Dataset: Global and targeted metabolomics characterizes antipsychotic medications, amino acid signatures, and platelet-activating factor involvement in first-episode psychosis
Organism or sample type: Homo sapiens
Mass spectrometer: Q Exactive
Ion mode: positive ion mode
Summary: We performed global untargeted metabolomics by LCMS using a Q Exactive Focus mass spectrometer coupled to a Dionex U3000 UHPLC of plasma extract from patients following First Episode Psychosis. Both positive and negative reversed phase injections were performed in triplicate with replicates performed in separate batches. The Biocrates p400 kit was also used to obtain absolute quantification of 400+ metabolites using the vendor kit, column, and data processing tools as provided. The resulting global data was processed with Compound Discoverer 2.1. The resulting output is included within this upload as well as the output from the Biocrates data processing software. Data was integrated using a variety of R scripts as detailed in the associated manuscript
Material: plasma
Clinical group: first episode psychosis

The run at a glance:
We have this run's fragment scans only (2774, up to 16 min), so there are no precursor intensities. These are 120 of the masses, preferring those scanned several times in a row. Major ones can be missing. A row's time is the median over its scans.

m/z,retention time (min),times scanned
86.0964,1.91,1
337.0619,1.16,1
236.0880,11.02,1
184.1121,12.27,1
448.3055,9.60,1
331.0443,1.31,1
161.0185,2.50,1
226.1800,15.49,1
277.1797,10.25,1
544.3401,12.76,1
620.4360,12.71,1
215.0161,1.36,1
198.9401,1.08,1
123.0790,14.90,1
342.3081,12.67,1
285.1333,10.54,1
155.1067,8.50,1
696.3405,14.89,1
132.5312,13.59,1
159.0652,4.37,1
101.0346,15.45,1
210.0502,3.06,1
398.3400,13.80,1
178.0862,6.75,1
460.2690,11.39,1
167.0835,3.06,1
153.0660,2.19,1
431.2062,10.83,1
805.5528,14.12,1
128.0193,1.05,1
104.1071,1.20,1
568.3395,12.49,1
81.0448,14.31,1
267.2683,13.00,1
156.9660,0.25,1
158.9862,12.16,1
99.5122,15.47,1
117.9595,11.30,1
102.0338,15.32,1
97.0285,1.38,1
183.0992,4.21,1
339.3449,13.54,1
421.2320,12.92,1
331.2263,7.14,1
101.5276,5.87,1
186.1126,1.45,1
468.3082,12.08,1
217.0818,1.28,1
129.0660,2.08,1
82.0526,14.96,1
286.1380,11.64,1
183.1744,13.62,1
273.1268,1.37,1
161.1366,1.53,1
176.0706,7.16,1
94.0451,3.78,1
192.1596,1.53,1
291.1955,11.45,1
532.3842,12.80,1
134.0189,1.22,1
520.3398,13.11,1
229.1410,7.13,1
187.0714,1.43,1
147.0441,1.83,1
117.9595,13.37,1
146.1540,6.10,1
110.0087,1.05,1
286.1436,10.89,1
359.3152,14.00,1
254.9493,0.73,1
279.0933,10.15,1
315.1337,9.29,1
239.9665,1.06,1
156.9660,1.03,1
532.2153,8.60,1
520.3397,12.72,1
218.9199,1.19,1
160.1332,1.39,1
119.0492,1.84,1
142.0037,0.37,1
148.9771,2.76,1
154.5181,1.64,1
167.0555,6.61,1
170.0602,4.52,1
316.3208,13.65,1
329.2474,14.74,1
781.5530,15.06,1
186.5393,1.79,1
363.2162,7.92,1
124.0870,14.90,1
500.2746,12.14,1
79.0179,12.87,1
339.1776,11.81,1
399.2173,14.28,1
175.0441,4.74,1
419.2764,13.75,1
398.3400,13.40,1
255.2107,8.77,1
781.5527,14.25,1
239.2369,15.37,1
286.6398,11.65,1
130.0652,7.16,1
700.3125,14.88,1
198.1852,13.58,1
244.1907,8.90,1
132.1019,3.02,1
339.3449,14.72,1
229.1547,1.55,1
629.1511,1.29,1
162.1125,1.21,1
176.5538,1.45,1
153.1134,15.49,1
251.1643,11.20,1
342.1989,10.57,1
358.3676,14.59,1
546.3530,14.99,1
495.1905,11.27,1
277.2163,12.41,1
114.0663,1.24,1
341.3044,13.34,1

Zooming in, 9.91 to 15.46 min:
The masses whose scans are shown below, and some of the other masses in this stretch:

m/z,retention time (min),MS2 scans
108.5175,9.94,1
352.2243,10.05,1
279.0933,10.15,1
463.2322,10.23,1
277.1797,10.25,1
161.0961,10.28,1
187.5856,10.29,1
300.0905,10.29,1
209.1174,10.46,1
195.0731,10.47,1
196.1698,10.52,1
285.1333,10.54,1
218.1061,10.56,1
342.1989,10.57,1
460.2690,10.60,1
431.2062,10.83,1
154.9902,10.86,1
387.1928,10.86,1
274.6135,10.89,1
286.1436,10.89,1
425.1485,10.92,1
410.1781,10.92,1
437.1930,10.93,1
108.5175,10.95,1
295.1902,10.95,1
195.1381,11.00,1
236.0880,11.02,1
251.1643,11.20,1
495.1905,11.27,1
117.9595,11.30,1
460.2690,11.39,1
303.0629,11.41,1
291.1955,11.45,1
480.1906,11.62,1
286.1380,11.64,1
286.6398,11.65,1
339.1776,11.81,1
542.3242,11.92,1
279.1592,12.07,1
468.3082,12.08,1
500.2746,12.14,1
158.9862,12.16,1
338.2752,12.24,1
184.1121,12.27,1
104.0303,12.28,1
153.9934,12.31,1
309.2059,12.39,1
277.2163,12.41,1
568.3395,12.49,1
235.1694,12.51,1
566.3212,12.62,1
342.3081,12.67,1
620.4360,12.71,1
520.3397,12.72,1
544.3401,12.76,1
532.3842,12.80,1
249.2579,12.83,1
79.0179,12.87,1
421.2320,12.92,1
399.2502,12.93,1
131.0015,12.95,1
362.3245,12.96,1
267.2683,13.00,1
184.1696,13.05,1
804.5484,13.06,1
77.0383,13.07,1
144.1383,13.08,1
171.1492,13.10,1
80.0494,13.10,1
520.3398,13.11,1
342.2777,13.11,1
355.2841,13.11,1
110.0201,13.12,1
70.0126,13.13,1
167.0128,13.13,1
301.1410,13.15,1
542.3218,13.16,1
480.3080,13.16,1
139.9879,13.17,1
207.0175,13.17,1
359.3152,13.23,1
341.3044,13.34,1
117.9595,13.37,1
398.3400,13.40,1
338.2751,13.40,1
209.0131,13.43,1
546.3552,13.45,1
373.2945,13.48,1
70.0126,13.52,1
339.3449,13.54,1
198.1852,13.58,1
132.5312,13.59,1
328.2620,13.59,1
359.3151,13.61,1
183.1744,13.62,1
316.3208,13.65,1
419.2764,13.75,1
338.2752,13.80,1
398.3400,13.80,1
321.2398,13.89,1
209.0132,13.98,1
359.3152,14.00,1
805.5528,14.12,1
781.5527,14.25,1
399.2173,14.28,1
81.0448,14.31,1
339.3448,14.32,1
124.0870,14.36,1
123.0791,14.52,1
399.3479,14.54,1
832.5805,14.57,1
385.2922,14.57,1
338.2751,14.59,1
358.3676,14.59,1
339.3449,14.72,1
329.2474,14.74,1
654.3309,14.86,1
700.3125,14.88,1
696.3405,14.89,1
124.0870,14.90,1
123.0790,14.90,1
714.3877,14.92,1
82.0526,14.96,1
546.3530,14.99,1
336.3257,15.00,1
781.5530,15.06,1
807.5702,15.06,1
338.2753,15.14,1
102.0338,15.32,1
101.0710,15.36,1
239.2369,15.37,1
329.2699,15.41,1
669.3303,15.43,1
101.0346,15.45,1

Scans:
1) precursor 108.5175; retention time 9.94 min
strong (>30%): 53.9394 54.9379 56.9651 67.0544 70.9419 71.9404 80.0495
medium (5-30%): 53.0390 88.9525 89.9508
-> Reads as inorganic or metal-containing ion. (p = 0.80)

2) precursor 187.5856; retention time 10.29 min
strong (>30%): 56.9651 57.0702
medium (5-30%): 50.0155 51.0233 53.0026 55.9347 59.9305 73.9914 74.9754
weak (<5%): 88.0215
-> No formula scored well. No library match.

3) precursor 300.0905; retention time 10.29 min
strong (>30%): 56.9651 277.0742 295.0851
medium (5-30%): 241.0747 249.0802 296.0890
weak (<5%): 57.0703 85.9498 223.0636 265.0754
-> Reads as calcium adduct ion (CaC15H18NO3+). (p = 0.59)

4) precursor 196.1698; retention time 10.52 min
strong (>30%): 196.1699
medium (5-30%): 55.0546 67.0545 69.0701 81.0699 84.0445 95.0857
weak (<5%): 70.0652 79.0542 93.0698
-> Likely formula C12H21NO ([M+H]+, ion C12H22NO+). (p = 0.74).
Peak formulas, by exact mass: 55.0546: C4H7+; 67.0545: C5H7+; 69.0701: C5H9+; 70.0652: C4H8N+; 79.0542: C6H7+; 81.0699: C6H9+; 84.0445: C4H6NO+; 93.0698: C7H9+; 95.0857: C7H11+; 196.1699: precursor
Ranked candidates for C12H21NO [M+H]+: 5-[(E)-oct-1-enyl]pyrrolidin-2-one, CCCCCCC=CC1CCC(=O)N1, p=16%; not listed, p=84%

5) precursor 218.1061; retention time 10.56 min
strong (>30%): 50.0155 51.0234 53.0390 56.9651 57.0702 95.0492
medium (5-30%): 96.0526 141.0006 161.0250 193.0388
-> Low-mass fragments fit 95.0492 C6H7O+, 57.0702 C4H9+, 53.0390 C4H5+, 51.0234 C4H3+. No formula scored well. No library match.

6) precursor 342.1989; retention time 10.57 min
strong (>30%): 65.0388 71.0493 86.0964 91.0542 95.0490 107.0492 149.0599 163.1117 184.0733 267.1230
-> Low-mass fragments fit 107.0492 C7H7O+, 95.0490 C6H7O+, 91.0542 C7H7+, 86.0964 C5H12N+, 71.0493 C4H7O+, 65.0388 C5H5+. No formula scored well. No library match.

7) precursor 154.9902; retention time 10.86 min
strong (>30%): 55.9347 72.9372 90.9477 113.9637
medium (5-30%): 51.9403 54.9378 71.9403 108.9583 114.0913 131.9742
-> Reads as inorganic or metal-containing ion. (p = 0.80)

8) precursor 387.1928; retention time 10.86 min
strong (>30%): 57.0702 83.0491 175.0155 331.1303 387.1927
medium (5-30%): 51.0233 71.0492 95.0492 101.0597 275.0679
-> Best ion formula, uncertain: C21H27N2O5+. (p = 0.75).
Peak formulas, by exact mass: 51.0233: C4H3+; 57.0702: C4H9+; 71.0492: C4H7O+; 83.0491: C5H7O+; 95.0492: C6H7O+; 101.0597: C5H9O2+; 331.1303: C17H19N2O5+; 387.1927: precursor

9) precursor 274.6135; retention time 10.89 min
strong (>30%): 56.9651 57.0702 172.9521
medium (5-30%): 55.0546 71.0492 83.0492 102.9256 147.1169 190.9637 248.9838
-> Low-mass fragments fit 71.0492 C4H7O+, 57.0702 C4H9+, 55.0546 C4H7+. No formula scored well. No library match.

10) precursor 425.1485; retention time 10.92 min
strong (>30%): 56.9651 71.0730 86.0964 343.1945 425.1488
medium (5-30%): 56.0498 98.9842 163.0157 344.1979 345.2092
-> Low-mass fragments fit 86.0964 C5H12N+, 56.0498 C3H6N+. No formula scored well. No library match.

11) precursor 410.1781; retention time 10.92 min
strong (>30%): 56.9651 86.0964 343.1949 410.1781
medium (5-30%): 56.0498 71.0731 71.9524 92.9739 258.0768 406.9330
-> Low-mass fragments fit 86.0964 C5H12N+, 56.0498 C3H6N+. No formula scored well. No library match.

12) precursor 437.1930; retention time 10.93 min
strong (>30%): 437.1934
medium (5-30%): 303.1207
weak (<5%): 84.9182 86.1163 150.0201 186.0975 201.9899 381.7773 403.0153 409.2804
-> Best ion formula, uncertain: C24H30NaO6+. This scan alone may not settle the call. (p = 0.89).
Peak formulas, by exact mass: 303.1207: C15H20NaO5+; 437.1934: precursor
Ranked candidates for C24H30O6 [M+Na]+: Dimethyldibenzylidene sorbitol, Cc1ccc(C2OC3COC(c4ccc(C)c(C)c4)OC3C(C(O)CO)O2)cc1C, p=5%; CCc1ccc(C2OC3COC(c4ccc(CC)cc4)OC3C(C(O)CO)O2)cc1, p=4%; Eplerenone, COC(=O)C1CC2=CC(=O)CCC2(C)C23OC2CC2(C)C(CCC24CCC(=O)O4)C13, p=4%; Cc1ccc(C2OC3COC(c4ccc(C)cc4C)OC3C(C(O)CO)O2)c(C)c1, p=3%; not listed, p=84%

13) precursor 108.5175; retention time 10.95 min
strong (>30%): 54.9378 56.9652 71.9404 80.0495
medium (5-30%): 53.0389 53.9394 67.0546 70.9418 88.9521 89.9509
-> Reads as inorganic or metal-containing ion. (p = 0.80)

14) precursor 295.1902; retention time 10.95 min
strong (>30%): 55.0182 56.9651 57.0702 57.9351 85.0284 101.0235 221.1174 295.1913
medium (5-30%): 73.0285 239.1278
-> Likely formula C17H26O4 ([M+H]+, ion C17H27O4+). (p = 0.84).
Peak formulas, by exact mass: 55.0182: C3H3O+; 57.0702: C4H9+; 73.0285: C3H5O2+; 85.0284: C4H5O2+; 101.0235: C4H5O3+; 221.1174: C13H17O3+; 239.1278: C13H19O4+; 295.1913: precursor

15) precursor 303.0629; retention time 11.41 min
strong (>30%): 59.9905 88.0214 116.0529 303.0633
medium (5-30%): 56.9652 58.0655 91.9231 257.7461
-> Low-mass fragments fit 58.0655 C3H8N+. Ranked ion formulas (unconfirmed): C15H15N2OS2+ 0.10. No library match.

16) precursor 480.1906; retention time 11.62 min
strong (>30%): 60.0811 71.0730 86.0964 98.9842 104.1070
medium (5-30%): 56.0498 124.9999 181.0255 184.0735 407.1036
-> Best ion formula, uncertain: C20H36NO8P2+. This ion alone may not settle the call. (p = 0.81).
Peak formulas, by exact mass: 98.9842: H4O4P+; 124.9999: C2H6O4P+; 181.0255: C5H10O5P+; 184.0735: C5H15NO4P+; 407.1036: C16H25O8P2+

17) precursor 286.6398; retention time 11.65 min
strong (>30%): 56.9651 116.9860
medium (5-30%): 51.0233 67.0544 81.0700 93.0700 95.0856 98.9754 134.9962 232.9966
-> Low-mass fragments fit 81.0700 C6H9+, 67.0544 C5H7+, 51.0233 C4H3+. No formula scored well. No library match.

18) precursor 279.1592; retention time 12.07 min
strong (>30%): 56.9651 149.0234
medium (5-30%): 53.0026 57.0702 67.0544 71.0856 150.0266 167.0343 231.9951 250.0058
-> [M+H]+ of C16H22O4; a weak lead is MEHP, CCCCC(CC)COC(=O)c1ccccc1C(=O)O or something close to it. Some main peaks are unassigned, so the spectrum may be mixed.

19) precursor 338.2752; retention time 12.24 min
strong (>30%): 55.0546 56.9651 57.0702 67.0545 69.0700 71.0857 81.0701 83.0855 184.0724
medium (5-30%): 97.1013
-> Low-mass fragments fit 97.1013 C7H13+, 83.0855 C6H11+, 81.0701 C6H9+, 71.0857 C5H11+, 69.0700 C5H9+, 67.0545 C5H7+, 57.0702 C4H9+, 55.0546 C4H7+. No formula scored well. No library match.

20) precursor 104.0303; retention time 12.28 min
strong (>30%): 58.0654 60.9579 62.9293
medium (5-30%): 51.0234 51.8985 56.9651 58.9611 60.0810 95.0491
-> No formula scored well. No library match.

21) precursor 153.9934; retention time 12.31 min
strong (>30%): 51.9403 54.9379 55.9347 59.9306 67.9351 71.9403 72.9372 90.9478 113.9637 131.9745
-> Reads as inorganic or metal-containing ion. (p = 0.65)

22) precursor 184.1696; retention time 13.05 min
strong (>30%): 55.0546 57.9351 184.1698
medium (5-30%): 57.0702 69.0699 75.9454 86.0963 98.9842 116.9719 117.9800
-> Best ion formula, uncertain: C11H22NO+.

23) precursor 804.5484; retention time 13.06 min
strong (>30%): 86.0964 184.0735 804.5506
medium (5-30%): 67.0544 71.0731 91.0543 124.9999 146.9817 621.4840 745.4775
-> Precursor loses C3H9N to 745.4775. Low-mass fragments fit 91.0543 C7H7+, 86.0964 C5H12N+, 67.0544 C5H7+. No formula scored well. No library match.

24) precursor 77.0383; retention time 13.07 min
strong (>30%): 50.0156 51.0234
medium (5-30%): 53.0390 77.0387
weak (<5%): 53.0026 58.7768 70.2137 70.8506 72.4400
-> Best ion formula, uncertain: C6H5+. (p = 0.67).
Peak formulas, by exact mass: 50.0156: C4H2+•; 51.0234: C4H3+; 77.0387: precursor

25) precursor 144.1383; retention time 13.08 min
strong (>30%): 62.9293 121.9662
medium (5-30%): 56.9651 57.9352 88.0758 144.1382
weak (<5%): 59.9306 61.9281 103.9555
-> Ion formula C8H18NO+; adduct and structure open. This scan alone may not settle the call. Some main peaks are unassigned, so the spectrum may be mixed.

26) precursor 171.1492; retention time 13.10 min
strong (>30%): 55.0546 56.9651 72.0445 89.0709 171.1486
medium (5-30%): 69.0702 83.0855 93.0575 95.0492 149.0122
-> Likely formula C9H18N2O ([M+H]+, ion C9H19N2O+). (p = 0.93).
Peak formulas, by exact mass: 55.0546: C4H7+; 69.0702: C5H9+; 72.0445: C3H6NO+; 83.0855: C6H11+; 89.0709: C3H9N2O+; 171.1486: precursor
Ranked candidates for C9H18N2O [M+H]+: 3-Cyclohexyl-1,1-dimethylurea, CN(C)C(=O)NC1CCCCC1, p=38%; not listed, p=62%

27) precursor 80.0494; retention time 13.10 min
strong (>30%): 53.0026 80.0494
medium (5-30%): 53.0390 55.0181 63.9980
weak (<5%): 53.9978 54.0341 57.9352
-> Ion formula C5H6N+; adduct and structure open. This scan alone may not settle the call. Some main peaks are unassigned, so the spectrum may be mixed.

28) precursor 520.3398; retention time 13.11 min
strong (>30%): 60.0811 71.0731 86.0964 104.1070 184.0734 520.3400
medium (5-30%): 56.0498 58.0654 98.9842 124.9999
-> LPC 18:2, C26H50NO7P, [M+H]+; lysophosphatidylcholine by its class-specific fragments.
Peak formulas, by exact mass: 56.0498: C3H6N+; 58.0654: C3H8N+; 60.0811: C3H10N+; 86.0964: C5H12N+; 98.9842: H4O4P+; 104.1070: C5H14NO+; 124.9999: C2H6O4P+; 184.0734: C5H15NO4P+; 520.3400: precursor

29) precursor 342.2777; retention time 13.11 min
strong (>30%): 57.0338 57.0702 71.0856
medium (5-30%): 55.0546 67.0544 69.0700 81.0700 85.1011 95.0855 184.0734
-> Low-mass fragments fit 95.0855 C7H11+, 85.1011 C6H13+, 81.0700 C6H9+, 71.0856 C5H11+, 69.0700 C5H9+, 67.0544 C5H7+, 57.0702 C4H9+, 57.0338 C3H5O+, 55.0546 C4H7+. Ranked ion formulas (unconfirmed): C23H36NO+ 0.14. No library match.

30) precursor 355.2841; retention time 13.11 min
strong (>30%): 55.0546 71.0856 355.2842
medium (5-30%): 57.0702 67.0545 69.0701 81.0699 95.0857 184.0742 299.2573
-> Ranked ion formulas (unconfirmed): C21H39O4+ 0.85. If right, neutral C21H38O4, [M+H]+. Under C21H39O4+: fragments: 299.2573 C18H35O3+, 95.0857 C7H11+, 81.0699 C6H9+, 71.0856 C5H11+, 69.0701 C5H9+, 67.0545 C5H7+, 57.0702 C4H9+, 55.0546 C4H7+. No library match.

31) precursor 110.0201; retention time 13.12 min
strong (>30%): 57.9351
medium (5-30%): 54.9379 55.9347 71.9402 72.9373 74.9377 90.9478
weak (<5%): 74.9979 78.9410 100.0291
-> Reads as inorganic or metal-containing ion. (p = 0.80)

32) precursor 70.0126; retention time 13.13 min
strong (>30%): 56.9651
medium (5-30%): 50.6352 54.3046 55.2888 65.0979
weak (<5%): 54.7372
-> Reads as inorganic or metal-containing ion. This scan alone may not settle the call. (p = 0.78)

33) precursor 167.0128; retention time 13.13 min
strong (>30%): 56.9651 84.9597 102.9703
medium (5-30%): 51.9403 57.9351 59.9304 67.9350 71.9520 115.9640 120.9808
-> Reads as inorganic or metal-containing ion. (p = 0.80)

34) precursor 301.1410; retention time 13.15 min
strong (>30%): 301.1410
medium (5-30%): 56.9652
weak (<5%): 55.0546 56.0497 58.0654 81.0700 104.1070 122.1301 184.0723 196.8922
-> Ion formula C16H22NaO4+; adduct and structure open. This ion alone may not settle the call.

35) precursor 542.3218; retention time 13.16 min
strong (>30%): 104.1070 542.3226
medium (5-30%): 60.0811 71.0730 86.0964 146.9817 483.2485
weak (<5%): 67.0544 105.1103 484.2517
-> Comes out with scan 28, and together they fit one molecule, C26H50NO7P, as [M+H]+ there and [M+Na]+ here. That would make the ion C26H50NNaO7P+.
Peak formulas, by exact mass: 60.0811: C3H10N+; 67.0544: C5H7+; 86.0964: C5H12N+; 104.1070: C5H14NO+; 146.9817: C2H5NaO4P+; 483.2485: C23H41NaO7P+; 542.3226: precursor

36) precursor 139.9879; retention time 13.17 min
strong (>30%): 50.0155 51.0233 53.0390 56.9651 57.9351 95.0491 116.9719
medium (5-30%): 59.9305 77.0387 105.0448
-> No formula scored well. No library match.

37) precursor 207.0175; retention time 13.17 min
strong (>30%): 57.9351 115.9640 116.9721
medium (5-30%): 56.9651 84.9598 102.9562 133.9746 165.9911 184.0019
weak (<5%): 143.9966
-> Reads as inorganic or metal-containing ion. (p = 0.80)

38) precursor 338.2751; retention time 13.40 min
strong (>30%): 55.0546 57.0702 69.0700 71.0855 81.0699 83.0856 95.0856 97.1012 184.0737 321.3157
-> Low-mass fragments fit 97.1012 C7H13+, 95.0856 C7H11+, 83.0856 C6H11+, 81.0699 C6H9+, 71.0855 C5H11+, 69.0700 C5H9+, 57.0702 C4H9+, 55.0546 C4H7+. No formula scored well. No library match.

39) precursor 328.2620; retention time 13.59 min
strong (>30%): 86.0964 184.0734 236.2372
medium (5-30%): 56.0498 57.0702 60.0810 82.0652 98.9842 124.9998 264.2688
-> Low-mass fragments fit 86.0964 C5H12N+, 82.0652 C5H8N+, 60.0810 C3H10N+, 57.0702 C4H9+, 56.0498 C3H6N+. No formula scored well. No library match.

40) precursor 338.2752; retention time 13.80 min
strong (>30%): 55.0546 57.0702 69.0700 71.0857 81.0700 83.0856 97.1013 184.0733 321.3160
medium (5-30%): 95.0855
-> Low-mass fragments fit 97.1013 C7H13+, 95.0855 C7H11+, 83.0856 C6H11+, 81.0700 C6H9+, 71.0857 C5H11+, 69.0700 C5H9+, 57.0702 C4H9+, 55.0546 C4H7+. No formula scored well. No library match.

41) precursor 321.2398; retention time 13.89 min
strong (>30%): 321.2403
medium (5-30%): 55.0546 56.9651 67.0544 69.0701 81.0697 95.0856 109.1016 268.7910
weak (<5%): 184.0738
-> Best ion formula, uncertain: C18H34NaO3+. This scan alone may not settle the call. (p = 0.77).
Peak formulas, by exact mass: 55.0546: C4H7+; 67.0544: C5H7+; 69.0701: C5H9+; 81.0697: C6H9+; 95.0856: C7H11+; 109.1016: C8H13+; 321.2403: precursor

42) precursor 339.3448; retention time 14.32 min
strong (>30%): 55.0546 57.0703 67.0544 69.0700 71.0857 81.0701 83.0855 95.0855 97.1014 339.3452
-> Lipid FA 22:1 amide (C22H43NO, [M+H]+); chains and positions are not fixed. The selected precursor is its M+1 isotope peak. (p = 0.91)

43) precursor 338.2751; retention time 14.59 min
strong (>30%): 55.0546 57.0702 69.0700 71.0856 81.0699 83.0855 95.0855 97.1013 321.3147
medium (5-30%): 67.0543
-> Low-mass fragments fit 97.1013 C7H13+, 95.0855 C7H11+, 83.0855 C6H11+, 81.0699 C6H9+, 71.0856 C5H11+, 69.0700 C5H9+, 67.0543 C5H7+, 57.0702 C4H9+, 55.0546 C4H7+. No formula scored well. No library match.

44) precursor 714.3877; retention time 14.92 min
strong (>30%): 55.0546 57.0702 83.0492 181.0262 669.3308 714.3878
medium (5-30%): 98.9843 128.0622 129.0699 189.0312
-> Precursor loses C2H7N to 669.3308. Low-mass fragments fit 129.0699 C10H9+, 83.0492 C5H7O+, 57.0702 C4H9+, 55.0546 C4H7+. No formula scored well. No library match.

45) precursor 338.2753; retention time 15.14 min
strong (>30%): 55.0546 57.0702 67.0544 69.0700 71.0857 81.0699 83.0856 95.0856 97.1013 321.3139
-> Low-mass fragments fit 97.1013 C7H13+, 95.0856 C7H11+, 83.0856 C6H11+, 81.0699 C6H9+, 71.0857 C5H11+, 69.0700 C5H9+, 67.0544 C5H7+, 57.0702 C4H9+, 55.0546 C4H7+. No formula scored well. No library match.

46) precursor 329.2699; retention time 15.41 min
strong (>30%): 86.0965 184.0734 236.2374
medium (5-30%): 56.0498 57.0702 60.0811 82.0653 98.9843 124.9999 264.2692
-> Low-mass fragments fit 86.0965 C5H12N+, 82.0653 C5H8N+, 60.0811 C3H10N+, 57.0702 C4H9+, 56.0498 C3H6N+. No formula scored well. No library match.

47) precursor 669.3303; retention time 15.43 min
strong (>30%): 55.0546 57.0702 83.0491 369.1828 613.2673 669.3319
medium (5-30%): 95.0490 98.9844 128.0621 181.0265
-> Best ion formula, uncertain: C34H55O9P2+. (p = 0.65).
Peak formulas, by exact mass: 55.0546: C4H7+; 57.0702: C4H9+; 83.0491: C5H7O+; 95.0490: C6H7O+; 98.9844: H4O4P+; 128.0621: C10H8+•; 181.0265: C5H10O5P+; 369.1828: C19H30O5P+; 613.2673: C30H47O9P2+; 669.3319: precursor
Ranked candidates for C34H54O9P2 [M+H]+: COP(=O)(OCC1(CO)COP(=O)(Oc2ccc(C(C)(C)C)cc2C(C)(C)C)OC1)Oc1ccc(C(C)(C)C)cc1C(C)(C)C (in silico), p=17%; not listed, p=83%

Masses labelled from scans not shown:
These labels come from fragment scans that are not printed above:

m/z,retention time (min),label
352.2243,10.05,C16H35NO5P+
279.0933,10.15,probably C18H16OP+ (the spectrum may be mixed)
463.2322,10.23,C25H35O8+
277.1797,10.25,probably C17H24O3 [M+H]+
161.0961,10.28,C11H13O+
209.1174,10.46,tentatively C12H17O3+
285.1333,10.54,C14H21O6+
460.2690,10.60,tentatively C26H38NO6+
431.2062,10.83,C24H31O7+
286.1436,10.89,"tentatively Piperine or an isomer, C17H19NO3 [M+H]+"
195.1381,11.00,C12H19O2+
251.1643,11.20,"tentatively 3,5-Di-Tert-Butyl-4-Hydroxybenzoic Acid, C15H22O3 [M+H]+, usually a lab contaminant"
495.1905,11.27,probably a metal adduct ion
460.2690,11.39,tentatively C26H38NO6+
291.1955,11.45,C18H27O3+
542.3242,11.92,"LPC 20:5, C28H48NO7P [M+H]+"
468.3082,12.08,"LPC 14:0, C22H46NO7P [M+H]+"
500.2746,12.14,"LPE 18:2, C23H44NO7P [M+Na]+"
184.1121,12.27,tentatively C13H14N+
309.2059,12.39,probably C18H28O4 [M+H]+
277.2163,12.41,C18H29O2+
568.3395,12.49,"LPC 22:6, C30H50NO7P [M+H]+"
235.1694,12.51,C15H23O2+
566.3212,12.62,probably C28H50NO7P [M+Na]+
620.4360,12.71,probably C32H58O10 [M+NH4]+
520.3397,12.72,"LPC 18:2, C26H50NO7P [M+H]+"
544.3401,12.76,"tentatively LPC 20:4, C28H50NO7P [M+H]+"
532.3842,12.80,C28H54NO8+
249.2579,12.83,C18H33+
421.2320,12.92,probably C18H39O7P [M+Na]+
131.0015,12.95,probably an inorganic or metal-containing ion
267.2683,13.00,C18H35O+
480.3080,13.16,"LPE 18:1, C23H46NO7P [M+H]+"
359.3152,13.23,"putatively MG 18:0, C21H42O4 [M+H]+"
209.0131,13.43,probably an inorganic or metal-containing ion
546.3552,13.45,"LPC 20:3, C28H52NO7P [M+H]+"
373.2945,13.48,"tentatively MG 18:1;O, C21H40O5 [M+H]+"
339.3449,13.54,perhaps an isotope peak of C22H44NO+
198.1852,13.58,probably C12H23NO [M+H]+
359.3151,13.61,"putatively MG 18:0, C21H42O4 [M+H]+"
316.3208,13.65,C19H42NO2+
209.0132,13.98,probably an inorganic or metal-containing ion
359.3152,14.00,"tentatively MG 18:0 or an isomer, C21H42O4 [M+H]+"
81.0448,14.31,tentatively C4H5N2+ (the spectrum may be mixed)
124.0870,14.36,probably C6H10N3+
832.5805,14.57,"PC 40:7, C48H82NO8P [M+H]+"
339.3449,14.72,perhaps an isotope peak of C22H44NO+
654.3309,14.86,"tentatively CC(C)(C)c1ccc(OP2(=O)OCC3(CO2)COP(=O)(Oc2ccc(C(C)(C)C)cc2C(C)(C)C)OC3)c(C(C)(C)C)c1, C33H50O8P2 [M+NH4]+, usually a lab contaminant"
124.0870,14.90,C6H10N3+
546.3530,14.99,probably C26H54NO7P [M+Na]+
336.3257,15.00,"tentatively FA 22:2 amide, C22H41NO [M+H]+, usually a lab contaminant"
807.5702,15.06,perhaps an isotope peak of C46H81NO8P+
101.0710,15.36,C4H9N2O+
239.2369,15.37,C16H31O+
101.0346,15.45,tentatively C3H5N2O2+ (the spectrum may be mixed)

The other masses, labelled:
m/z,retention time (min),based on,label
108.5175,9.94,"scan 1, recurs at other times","probably an inorganic or metal-containing ion (perhaps background, or a peak's tail)"
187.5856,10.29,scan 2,not assigned
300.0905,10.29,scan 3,probably a calcium adduct ion
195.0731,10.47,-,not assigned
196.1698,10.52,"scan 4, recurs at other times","probably C12H21NO [M+H]+ (perhaps background, or a peak's tail)"
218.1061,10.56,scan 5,not assigned
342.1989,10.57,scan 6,not assigned
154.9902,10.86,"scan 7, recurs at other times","probably an inorganic or metal-containing ion (perhaps background, or a peak's tail)"
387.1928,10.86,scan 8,tentatively C21H27N2O5+
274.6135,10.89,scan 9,not assigned
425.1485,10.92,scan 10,not assigned
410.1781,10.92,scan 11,not assigned
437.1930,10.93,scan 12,tentatively C24H30NaO6+
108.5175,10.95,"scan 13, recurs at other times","probably an inorganic or metal-containing ion (perhaps background, or a peak's tail)"
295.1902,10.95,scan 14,probably C17H26O4 [M+H]+
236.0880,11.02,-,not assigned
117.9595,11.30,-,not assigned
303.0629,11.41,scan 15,not assigned
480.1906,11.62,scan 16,tentatively C20H36NO8P2+
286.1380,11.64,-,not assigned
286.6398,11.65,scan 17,not assigned
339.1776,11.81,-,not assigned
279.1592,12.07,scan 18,"tentatively MEHP or an isomer, C16H22O4 [M+H]+ (the spectrum may be mixed), usually a lab contaminant"
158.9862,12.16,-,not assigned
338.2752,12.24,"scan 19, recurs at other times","not assigned (perhaps background, or a peak's tail)"
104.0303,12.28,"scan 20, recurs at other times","not assigned (perhaps background, or a peak's tail)"
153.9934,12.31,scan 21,probably an inorganic or metal-containing ion
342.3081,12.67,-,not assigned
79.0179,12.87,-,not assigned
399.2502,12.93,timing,probably [M+H]+ of the molecule that gives 421.2320 (C18H39O7P)
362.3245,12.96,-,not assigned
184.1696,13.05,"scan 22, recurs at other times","tentatively C11H22NO+ (perhaps background, or a peak's tail)"
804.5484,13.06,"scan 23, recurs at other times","not assigned (perhaps background, or a peak's tail)"
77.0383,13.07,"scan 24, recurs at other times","tentatively C6H5+ (perhaps background, or a peak's tail)"
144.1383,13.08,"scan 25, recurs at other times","probably C8H18NO+ (the spectrum may be mixed) (perhaps background, or a peak's tail)"
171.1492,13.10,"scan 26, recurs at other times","probably C9H18N2O [M+H]+ (perhaps background, or a peak's tail)"
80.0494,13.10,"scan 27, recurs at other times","probably C5H6N+ (the spectrum may be mixed) (perhaps background, or a peak's tail)"
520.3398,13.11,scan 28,"LPC 18:2, C26H50NO7P [M+H]+"
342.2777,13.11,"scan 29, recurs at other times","not assigned (perhaps background, or a peak's tail)"
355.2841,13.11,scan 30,not assigned
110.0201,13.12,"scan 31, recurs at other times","probably an inorganic or metal-containing ion (perhaps background, or a peak's tail)"
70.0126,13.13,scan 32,probably an inorganic or metal-containing ion
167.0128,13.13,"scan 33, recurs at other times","probably an inorganic or metal-containing ion (perhaps background, or a peak's tail)"
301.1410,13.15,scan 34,probably C16H22NaO4+
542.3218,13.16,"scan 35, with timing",probably [M+Na]+ of the molecule that gives 520.3398 (LPC 18:2)
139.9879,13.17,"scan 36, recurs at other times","not assigned (perhaps background, or a peak's tail)"
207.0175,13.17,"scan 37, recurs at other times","probably an inorganic or metal-containing ion (perhaps background, or a peak's tail)"
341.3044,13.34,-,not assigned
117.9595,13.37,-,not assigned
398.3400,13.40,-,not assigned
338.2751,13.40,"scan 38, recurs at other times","not assigned (perhaps background, or a peak's tail)"
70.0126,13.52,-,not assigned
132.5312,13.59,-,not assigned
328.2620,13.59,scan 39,not assigned
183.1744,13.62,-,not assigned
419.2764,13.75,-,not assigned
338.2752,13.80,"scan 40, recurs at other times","not assigned (perhaps background, or a peak's tail)"
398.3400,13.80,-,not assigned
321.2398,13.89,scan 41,tentatively C18H34NaO3+
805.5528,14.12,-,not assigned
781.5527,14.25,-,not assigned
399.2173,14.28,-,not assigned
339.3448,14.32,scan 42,perhaps an isotope peak of C22H44NO+
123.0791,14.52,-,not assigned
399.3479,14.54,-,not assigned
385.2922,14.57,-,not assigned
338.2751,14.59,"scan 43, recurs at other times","not assigned (perhaps background, or a peak's tail)"
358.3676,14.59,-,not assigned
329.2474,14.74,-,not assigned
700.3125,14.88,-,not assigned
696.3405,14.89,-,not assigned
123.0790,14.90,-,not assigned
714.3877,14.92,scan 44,not assigned
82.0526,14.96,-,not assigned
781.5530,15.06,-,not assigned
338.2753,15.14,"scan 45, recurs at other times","not assigned (perhaps background, or a peak's tail)"
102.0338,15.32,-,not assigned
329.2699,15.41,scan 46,not assigned
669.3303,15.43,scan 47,tentatively C34H55O9P2+

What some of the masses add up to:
- At 12.92 min, 2 masses probably come from one molecule, C18H39O7P: 421.2320 [M+Na]+ and 399.2502 [M+H]+.
- At 13.11 min, 2 masses probably come from one molecule, LPC 18:2 (C26H50NO7P): 520.3398 [M+H]+ and 542.3218 [M+Na]+.